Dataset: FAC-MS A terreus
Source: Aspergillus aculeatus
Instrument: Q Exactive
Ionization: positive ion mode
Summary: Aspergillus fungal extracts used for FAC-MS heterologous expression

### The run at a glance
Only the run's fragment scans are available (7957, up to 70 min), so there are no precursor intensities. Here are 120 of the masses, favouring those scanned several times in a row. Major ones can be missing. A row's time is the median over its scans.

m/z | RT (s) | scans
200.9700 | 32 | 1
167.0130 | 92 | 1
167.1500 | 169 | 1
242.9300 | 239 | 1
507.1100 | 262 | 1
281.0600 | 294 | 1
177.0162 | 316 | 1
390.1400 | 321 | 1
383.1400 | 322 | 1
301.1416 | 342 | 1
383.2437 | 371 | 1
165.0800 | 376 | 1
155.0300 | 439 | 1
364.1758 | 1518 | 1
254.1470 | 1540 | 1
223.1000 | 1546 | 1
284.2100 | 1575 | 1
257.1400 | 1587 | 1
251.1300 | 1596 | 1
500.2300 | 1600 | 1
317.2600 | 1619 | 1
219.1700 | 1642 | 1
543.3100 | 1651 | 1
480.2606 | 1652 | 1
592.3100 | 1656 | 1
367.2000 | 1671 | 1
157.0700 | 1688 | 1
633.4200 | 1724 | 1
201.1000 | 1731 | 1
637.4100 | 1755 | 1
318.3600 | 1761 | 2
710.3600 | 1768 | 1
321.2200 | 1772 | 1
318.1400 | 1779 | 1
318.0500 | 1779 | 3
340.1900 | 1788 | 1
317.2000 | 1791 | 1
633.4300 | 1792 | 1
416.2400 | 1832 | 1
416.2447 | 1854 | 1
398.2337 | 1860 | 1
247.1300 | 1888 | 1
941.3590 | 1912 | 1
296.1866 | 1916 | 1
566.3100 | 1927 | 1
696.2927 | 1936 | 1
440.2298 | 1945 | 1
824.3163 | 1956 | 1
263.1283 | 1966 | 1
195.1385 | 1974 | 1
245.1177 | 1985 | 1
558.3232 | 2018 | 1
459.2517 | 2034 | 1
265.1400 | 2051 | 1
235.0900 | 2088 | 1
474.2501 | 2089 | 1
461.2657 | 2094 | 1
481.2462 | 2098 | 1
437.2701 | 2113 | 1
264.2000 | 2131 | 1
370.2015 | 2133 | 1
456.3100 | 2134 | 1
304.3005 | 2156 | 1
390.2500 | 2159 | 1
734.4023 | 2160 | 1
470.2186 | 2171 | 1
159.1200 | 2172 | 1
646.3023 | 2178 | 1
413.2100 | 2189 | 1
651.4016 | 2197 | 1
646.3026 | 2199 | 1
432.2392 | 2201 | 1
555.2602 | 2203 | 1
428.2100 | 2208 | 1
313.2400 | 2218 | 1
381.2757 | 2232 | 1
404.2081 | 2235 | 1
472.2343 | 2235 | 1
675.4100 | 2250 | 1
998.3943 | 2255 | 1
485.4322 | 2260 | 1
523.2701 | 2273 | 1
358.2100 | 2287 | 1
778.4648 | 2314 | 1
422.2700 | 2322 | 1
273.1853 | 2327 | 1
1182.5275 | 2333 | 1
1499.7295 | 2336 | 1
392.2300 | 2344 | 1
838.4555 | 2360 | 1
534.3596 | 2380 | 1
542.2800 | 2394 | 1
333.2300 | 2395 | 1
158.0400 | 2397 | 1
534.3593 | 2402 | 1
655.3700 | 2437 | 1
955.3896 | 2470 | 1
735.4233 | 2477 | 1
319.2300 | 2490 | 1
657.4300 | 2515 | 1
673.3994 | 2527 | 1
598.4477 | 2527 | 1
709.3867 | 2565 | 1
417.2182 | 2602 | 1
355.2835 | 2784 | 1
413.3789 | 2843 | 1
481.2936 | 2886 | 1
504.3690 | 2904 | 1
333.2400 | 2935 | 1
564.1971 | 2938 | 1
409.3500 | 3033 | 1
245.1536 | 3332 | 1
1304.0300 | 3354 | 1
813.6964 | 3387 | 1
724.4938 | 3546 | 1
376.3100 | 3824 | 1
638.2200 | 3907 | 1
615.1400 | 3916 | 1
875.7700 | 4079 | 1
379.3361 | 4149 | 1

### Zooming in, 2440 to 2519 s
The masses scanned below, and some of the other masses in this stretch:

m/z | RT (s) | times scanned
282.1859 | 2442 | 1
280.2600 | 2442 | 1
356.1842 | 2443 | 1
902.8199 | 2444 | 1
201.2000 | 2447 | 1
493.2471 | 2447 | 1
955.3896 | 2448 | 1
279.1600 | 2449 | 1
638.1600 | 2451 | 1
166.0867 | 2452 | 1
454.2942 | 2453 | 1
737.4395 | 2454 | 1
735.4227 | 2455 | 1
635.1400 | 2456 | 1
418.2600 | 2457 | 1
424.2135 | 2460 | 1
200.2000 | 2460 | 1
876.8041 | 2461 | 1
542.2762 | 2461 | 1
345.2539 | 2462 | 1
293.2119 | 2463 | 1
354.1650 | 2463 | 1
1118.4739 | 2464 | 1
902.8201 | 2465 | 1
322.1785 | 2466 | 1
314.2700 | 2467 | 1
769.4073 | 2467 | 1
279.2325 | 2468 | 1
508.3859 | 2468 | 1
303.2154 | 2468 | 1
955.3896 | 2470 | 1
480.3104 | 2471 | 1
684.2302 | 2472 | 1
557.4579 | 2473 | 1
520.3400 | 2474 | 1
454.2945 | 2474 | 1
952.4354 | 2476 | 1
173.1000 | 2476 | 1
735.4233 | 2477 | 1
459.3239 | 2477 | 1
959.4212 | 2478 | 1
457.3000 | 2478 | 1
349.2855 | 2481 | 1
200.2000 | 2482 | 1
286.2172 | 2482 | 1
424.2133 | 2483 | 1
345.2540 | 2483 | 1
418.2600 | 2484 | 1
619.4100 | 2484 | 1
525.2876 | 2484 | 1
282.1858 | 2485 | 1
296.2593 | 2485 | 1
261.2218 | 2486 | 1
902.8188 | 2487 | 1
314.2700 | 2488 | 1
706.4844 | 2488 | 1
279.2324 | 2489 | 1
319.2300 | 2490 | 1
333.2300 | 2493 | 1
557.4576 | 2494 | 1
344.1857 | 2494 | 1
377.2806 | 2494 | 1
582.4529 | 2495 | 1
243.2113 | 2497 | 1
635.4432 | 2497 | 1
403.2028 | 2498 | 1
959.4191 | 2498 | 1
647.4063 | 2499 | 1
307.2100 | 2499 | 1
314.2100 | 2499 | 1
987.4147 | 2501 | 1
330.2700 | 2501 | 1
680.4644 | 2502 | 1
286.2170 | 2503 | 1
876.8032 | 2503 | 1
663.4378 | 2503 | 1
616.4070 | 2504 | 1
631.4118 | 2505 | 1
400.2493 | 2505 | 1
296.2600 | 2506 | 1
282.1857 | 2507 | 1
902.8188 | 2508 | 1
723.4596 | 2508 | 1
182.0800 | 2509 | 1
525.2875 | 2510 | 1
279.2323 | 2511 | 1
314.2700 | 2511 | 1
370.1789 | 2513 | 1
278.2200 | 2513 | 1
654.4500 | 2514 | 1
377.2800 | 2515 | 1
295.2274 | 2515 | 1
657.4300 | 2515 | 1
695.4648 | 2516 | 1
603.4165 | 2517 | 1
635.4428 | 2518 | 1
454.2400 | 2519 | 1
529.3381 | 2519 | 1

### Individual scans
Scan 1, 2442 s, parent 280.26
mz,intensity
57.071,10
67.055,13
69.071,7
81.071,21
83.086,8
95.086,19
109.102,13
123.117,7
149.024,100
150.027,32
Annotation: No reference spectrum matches. No formula scored well. Small ions: 69.071 C5H9+, 67.055 C5H7+, 57.071 C4H9+.

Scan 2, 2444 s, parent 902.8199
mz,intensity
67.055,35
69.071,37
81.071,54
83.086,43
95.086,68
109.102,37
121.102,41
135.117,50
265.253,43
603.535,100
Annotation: triacylglycerol; TG 54:3; C57H104O6; [M+NH4]+.
Peak assignments: m/z 603.535 C39H71O4+; m/z 265.253 C18H33O+; m/z 121.102 C9H13+; m/z 109.102 C8H13+; m/z 95.086 C7H11+; m/z 83.086 C6H11+; m/z 81.071 C6H9+; m/z 69.071 C5H9+; m/z 67.055 C5H7+

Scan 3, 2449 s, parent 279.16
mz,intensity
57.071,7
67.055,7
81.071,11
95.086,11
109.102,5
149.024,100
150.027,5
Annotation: [M+H]+ of C16H22O4. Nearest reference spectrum Dibutyl phthalate, CCCCOC(=O)c1ccccc1C(=O)OCCCC; the fit is partial, so an isomer is as likely. Could also be Diisobutyl phthalate (CC(C)COC(=O)c1ccccc1C(=O)OCC(C)C). Belongs to Benzenoids / Benzene and substituted derivatives.
Peak assignments: m/z 149.024 C8H5O3+; m/z 109.102 C8H13+; m/z 95.086 C7H11+; m/z 81.071 C6H9+; m/z 67.055 C5H7+; m/z 57.071 C4H9+

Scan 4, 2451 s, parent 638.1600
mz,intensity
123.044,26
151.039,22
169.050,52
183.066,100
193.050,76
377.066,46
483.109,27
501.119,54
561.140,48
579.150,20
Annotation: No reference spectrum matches. No formula scored well. Small ions: 123.044 C7H7O2+.

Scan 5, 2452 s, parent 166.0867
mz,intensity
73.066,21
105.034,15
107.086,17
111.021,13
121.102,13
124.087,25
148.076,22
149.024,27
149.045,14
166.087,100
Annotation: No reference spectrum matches. No formula scored well. Small ions: 124.087 C6H10N3+, 107.086 C8H11+, 73.066 C4H9O+.

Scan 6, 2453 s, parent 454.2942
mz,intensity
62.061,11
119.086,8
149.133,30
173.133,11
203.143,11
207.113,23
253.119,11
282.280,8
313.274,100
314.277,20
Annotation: LPE 16:0, C21H44NO7P, [M+H]+; lysophosphatidylethanolamine by its class-specific fragments. Branching and the place of the chain on the backbone are not determined.
Peak assignments: m/z 313.274 C19H37O3+; m/z 282.280 C18H36NO+; m/z 203.143 C14H19O+; m/z 149.133 C11H17+; m/z 119.086 C9H11+; m/z 62.061 C2H8NO+

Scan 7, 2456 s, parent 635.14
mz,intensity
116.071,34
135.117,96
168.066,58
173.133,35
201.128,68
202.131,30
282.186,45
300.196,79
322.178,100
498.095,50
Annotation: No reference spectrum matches. No formula scored well. Small ions: 116.071 C5H10NO2+.

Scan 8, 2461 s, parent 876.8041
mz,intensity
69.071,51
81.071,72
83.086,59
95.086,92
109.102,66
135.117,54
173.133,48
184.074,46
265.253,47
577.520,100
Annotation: triacylglycerol; TG 52:2; C55H102O6; [M+NH4]+.
Peak assignments: m/z 577.520 C37H69O4+; m/z 265.253 C18H33O+; m/z 109.102 C8H13+; m/z 95.086 C7H11+; m/z 83.086 C6H11+; m/z 81.071 C6H9+; m/z 69.071 C5H9+

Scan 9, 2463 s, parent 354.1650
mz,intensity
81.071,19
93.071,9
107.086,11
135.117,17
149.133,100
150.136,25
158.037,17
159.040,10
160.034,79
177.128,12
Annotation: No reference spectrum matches. No formula scored well. Small ions: 149.133 C11H17+, 107.086 C8H11+, 93.071 C7H9+, 81.071 C6H9+.

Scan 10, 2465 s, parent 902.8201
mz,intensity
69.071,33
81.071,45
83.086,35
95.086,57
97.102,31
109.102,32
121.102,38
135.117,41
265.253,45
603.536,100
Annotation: Level 3: TG 54:3 | C57H104O6 | [M+NH4]+. Sum composition; the individual chains are not resolved.
Peak assignments: m/z 603.536 C39H71O4+; m/z 265.253 C18H33O+; m/z 121.102 C9H13+; m/z 109.102 C8H13+; m/z 97.102 C7H13+; m/z 95.086 C7H11+; m/z 83.086 C6H11+; m/z 81.071 C6H9+; m/z 69.071 C5H9+

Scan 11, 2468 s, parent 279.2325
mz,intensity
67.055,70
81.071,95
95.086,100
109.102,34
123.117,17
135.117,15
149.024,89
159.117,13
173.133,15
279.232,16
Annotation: Lipid FA 18:3 (C18H30O2, [M+H]+), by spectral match. Double-bond position and branching are not determined. Class: fatty acid.
Peak assignments: m/z 279.232 C18H31O2+ precursor; m/z 123.117 C9H15+; m/z 109.102 C8H13+; m/z 95.086 C7H11+; m/z 81.071 C6H9+; m/z 67.055 C5H7+

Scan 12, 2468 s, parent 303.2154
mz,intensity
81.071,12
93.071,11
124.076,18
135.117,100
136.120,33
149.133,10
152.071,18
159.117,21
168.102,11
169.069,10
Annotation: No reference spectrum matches. No formula scored well. Small ions: 159.117 C12H15+, 149.133 C11H17+, 124.076 C7H10NO+, 93.071 C7H9+, 81.071 C6H9+.

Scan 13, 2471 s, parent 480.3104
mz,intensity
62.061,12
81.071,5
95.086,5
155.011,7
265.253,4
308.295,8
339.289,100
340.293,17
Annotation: Level 3: LPE 18:1 | C23H46NO7P | [M+H]+. Double-bond position and branching are not determined.
Peak assignments: m/z 339.289 C21H39O3+; m/z 308.295 C20H38NO+; m/z 265.253 C18H33O+; m/z 155.011 C3H8O5P+; m/z 95.086 C7H11+; m/z 81.071 C6H9+; m/z 62.061 C2H8NO+

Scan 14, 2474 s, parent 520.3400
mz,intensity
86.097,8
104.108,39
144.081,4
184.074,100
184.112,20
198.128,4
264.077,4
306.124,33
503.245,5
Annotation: Lipid: LPC 18:2 (C26H50NO7P, [M+H]+).
Peak assignments: m/z 198.128 C14H16N+; m/z 184.112 C13H14N+; m/z 184.074 C5H15NO4P+; m/z 144.081 C10H10N+; m/z 104.108 C5H14NO+; m/z 86.097 C5H12N+

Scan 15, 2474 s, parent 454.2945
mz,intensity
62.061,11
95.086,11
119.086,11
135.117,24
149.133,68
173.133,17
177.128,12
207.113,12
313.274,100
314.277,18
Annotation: Lipid: LPE 16:0 (C21H44NO7P, [M+H]+). The spectrum gives chain length, not branching or attachment site.
Peak assignments: m/z 313.274 C19H37O3+; m/z 177.128 C12H17O+; m/z 149.133 C11H17+; m/z 119.086 C9H11+; m/z 95.086 C7H11+; m/z 62.061 C2H8NO+

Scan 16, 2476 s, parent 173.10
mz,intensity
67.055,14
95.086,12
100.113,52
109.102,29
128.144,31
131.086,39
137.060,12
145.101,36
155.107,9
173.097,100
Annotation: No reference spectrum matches. No formula scored well. Small ions: 109.102 C8H13+, 100.113 C6H14N+, 95.086 C7H11+, 67.055 C5H7+.

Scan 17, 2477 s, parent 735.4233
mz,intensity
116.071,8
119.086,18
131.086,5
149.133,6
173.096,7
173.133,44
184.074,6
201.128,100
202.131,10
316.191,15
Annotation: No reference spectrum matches. No formula scored well. Small ions: 149.133 C11H17+, 131.086 C10H11+, 119.086 C9H11+, 116.071 C5H10NO2+.

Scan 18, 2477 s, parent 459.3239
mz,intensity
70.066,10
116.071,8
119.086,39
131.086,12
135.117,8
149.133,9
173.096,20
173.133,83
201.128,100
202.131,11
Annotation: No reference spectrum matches. No formula scored well. Small ions: 149.133 C11H17+, 131.086 C10H11+, 119.086 C9H11+, 116.071 C5H10NO2+, 70.066 C4H8N+.

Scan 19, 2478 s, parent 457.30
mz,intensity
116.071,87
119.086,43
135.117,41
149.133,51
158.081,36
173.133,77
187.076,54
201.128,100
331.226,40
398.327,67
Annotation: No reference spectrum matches. No formula scored well. Small ions: 149.133 C11H17+, 119.086 C9H11+, 116.071 C5H10NO2+.

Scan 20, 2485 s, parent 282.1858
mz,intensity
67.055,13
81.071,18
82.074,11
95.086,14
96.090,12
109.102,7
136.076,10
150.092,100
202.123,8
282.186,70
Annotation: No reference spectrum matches. No formula scored well. Small ions: 109.102 C8H13+, 95.086 C7H11+, 81.071 C6H9+, 67.055 C5H7+.

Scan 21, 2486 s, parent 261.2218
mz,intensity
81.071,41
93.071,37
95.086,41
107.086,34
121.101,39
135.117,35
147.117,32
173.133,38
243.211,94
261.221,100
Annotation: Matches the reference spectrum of FA 18:3: C18H30O2, ion [M+H-H2O]+. Double-bond position and branching are not determined. (fatty acid).
Peak assignments: m/z 261.221 C18H29O+ precursor; m/z 243.211 C18H27+ (loss of H2O); m/z 147.117 C11H15+; m/z 121.101 C9H13+; m/z 107.086 C8H11+; m/z 95.086 C7H11+; m/z 93.071 C7H9+; m/z 81.071 C6H9+

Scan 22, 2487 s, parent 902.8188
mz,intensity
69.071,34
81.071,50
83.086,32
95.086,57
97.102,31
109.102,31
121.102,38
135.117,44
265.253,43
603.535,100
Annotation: triacylglycerol; TG 54:3; C57H104O6; [M+NH4]+.
Peak assignments: m/z 603.535 C39H71O4+; m/z 265.253 C18H33O+; m/z 121.102 C9H13+; m/z 109.102 C8H13+; m/z 97.102 C7H13+; m/z 95.086 C7H11+; m/z 83.086 C6H11+; m/z 81.071 C6H9+; m/z 69.071 C5H9+

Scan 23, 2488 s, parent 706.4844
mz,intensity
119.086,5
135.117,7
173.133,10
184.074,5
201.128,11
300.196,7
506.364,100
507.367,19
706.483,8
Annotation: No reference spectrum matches. No formula scored well. Small ions: 119.086 C9H11+.

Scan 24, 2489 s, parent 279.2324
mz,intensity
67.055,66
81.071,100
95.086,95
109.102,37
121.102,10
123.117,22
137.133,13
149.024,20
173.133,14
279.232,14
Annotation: Lipid FA 18:3 (C18H30O2, [M+H]+), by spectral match. Compound class: fatty acid.
Peak assignments: m/z 279.232 C18H31O2+ precursor; m/z 137.133 C10H17+; m/z 123.117 C9H15+; m/z 121.102 C9H13+; m/z 109.102 C8H13+; m/z 95.086 C7H11+; m/z 81.071 C6H9+; m/z 67.055 C5H7+

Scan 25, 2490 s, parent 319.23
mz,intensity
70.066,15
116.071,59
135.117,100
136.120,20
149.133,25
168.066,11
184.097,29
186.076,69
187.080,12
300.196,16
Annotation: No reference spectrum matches. No formula scored well. Small ions: 116.071 C5H10NO2+, 70.066 C4H8N+.

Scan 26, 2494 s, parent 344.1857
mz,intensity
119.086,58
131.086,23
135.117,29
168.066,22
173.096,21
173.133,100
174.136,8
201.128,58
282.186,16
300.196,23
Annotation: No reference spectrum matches. No formula scored well. Small ions: 131.086 C10H11+, 119.086 C9H11+.

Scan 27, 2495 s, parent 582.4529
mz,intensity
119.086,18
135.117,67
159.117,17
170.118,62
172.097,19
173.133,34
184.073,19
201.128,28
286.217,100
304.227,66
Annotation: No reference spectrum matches. No formula scored well. Small ions: 159.117 C12H15+, 119.086 C9H11+.

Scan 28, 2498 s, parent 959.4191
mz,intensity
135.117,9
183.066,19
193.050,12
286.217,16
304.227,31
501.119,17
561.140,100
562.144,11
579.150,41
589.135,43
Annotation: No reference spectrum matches. No formula scored well.

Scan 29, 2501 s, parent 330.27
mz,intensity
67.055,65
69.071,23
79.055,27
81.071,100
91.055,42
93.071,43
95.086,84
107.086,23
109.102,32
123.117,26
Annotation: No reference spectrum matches. No formula scored well. Small ions: 123.117 C9H15+, 109.102 C8H13+, 107.086 C8H11+, 95.086 C7H11+, 93.071 C7H9+, 91.055 C7H7+, 81.071 C6H9+, 79.055 C6H7+, 69.071 C5H9+, 67.055 C5H7+. Often a marker: 91.055 (benzyl or tropylium); isomers are possible.

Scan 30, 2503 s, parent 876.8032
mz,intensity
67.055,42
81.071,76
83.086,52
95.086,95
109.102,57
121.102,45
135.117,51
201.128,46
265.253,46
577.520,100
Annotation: triacylglycerol; TG 52:2; C55H102O6; [M+NH4]+. Only the total of carbons and double bonds is known.
Peak assignments: m/z 577.520 C37H69O4+; m/z 265.253 C18H33O+; m/z 201.128 C14H17O+; m/z 121.102 C9H13+; m/z 109.102 C8H13+; m/z 95.086 C7H11+; m/z 83.086 C6H11+; m/z 81.071 C6H9+; m/z 67.055 C5H7+

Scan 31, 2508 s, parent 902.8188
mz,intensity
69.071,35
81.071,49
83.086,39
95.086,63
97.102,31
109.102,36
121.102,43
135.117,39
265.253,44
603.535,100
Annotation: [M+NH4]+ of TG 54:3, C57H104O6 (rule-based lipid annotation).
Peak assignments: m/z 603.535 C39H71O4+; m/z 265.253 C18H33O+; m/z 121.102 C9H13+; m/z 109.102 C8H13+; m/z 97.102 C7H13+; m/z 95.086 C7H11+; m/z 83.086 C6H11+; m/z 81.071 C6H9+; m/z 69.071 C5H9+

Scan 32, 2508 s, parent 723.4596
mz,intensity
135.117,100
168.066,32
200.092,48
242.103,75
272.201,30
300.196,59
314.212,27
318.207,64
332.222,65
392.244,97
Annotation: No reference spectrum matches. No formula scored well.

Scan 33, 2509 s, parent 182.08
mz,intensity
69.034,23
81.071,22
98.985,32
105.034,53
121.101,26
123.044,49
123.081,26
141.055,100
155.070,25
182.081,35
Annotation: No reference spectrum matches. No formula scored well. Small ions: 123.081 C8H11O+, 123.044 C7H7O2+, 81.071 C6H9+, 69.034 C4H5O+.

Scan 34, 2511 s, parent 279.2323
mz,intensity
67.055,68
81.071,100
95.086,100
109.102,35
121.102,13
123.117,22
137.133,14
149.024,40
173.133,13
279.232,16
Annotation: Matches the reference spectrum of FA 18:3: C18H30O2, ion [M+H]+. Double-bond position and branching are not determined. Class: fatty acid.
Peak assignments: m/z 279.232 C18H31O2+ precursor; m/z 137.133 C10H17+; m/z 123.117 C9H15+; m/z 121.102 C9H13+; m/z 109.102 C8H13+; m/z 95.086 C7H11+; m/z 81.071 C6H9+; m/z 67.055 C5H7+

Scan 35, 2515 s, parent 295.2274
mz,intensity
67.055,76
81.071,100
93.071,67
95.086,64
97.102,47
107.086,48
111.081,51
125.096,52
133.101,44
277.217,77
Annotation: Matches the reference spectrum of FA 18:3;O: C18H30O3, ion [M+H]+. (fatty acid).
Peak assignments: m/z 277.217 C18H29O2+ (loss of H2O); m/z 133.101 C10H13+; m/z 125.096 C8H13O+; m/z 111.081 C7H11O+; m/z 107.086 C8H11+; m/z 97.102 C7H13+; m/z 95.086 C7H11+; m/z 93.071 C7H9+; m/z 81.071 C6H9+; m/z 67.055 C5H7+

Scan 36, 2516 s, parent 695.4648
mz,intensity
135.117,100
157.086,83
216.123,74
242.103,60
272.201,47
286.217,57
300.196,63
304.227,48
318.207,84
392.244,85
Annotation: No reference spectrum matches. No formula scored well.

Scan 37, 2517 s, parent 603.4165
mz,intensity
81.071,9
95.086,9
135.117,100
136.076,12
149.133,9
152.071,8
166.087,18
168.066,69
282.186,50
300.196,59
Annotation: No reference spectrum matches. No formula scored well. Small ions: 149.133 C11H17+, 136.076 C8H10NO+, 95.086 C7H11+, 81.071 C6H9+.

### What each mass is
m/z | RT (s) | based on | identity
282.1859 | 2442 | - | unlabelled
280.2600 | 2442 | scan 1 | unlabelled
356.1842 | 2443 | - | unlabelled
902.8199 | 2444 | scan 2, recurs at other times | TG 54:3, C57H104O6 [M+NH4]+ (perhaps background, or a peak's tail)
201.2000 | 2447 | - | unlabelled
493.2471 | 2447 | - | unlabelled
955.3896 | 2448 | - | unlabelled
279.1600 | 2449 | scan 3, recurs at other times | tentatively Dibutyl phthalate or an isomer, C16H22O4 [M+H]+, usually a lab contaminant (perhaps background, or a peak's tail)
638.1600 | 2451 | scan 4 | unlabelled
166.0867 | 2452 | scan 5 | unlabelled
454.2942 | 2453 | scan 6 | LPE 16:0, C21H44NO7P [M+H]+
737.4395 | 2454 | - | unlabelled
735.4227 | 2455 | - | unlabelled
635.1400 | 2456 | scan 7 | unlabelled
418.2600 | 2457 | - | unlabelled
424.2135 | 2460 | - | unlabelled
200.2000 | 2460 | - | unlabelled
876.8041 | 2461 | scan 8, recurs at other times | TG 52:2, C55H102O6 [M+NH4]+ (perhaps background, or a peak's tail)
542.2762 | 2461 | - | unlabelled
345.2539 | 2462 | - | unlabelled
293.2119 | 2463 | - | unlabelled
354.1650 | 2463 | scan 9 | unlabelled
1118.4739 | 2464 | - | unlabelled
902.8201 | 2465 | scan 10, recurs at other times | TG 54:3, C57H104O6 [M+NH4]+ (perhaps background, or a peak's tail)
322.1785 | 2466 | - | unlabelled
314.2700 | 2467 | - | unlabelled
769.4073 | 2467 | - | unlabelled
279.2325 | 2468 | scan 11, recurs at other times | putatively FA 18:3, C18H30O2 [M+H]+ (perhaps background, or a peak's tail)
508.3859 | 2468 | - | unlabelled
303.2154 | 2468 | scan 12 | unlabelled
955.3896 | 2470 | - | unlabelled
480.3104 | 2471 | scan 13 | LPE 18:1, C23H46NO7P [M+H]+
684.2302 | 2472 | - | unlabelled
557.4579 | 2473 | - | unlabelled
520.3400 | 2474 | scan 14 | LPC 18:2, C26H50NO7P [M+H]+
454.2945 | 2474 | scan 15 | LPE 16:0, C21H44NO7P [M+H]+
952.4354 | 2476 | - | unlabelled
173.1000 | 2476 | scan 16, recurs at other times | unlabelled (perhaps background, or a peak's tail)
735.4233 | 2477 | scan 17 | unlabelled
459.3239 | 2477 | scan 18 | unlabelled
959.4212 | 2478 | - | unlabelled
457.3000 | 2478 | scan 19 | unlabelled
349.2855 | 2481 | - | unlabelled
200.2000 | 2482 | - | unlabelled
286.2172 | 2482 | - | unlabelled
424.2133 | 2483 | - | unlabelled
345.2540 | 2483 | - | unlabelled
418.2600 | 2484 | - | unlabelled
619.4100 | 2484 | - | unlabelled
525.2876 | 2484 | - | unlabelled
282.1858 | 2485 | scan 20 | unlabelled
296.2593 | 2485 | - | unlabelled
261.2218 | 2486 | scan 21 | putatively FA 18:3, C18H30O2 [M+H-H2O]+
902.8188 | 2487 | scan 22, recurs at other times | TG 54:3, C57H104O6 [M+NH4]+ (perhaps background, or a peak's tail)
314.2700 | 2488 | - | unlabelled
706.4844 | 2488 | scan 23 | unlabelled
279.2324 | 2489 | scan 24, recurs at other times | putatively FA 18:3, C18H30O2 [M+H]+ (perhaps background, or a peak's tail)
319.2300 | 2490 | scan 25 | unlabelled
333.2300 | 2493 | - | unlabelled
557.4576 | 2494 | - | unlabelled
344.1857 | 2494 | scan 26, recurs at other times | unlabelled (perhaps background, or a peak's tail)
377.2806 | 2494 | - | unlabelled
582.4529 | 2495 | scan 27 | unlabelled
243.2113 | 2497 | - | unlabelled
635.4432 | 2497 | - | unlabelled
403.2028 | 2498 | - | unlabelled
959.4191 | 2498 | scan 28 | unlabelled
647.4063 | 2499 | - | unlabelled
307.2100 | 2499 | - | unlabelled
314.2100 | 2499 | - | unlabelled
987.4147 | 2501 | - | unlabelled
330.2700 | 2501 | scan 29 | unlabelled
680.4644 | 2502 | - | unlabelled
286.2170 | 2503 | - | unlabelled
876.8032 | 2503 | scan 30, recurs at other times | TG 52:2, C55H102O6 [M+NH4]+ (perhaps background, or a peak's tail)
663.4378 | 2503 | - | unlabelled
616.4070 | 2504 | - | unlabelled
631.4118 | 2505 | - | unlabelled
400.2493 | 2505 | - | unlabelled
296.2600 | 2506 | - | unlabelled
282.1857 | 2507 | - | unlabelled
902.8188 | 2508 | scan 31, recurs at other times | TG 54:3, C57H104O6 [M+NH4]+ (perhaps background, or a peak's tail)
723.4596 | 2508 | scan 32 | unlabelled
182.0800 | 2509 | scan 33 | unlabelled
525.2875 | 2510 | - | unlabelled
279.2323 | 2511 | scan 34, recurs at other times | putatively FA 18:3, C18H30O2 [M+H]+ (perhaps background, or a peak's tail)
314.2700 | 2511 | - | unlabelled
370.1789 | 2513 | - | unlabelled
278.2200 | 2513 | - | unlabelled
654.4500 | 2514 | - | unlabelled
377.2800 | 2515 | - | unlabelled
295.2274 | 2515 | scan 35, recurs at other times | putatively FA 18:3;O, C18H30O3 [M+H]+ (perhaps background, or a peak's tail)
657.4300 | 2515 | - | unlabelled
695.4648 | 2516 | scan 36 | unlabelled
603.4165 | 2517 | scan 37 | unlabelled
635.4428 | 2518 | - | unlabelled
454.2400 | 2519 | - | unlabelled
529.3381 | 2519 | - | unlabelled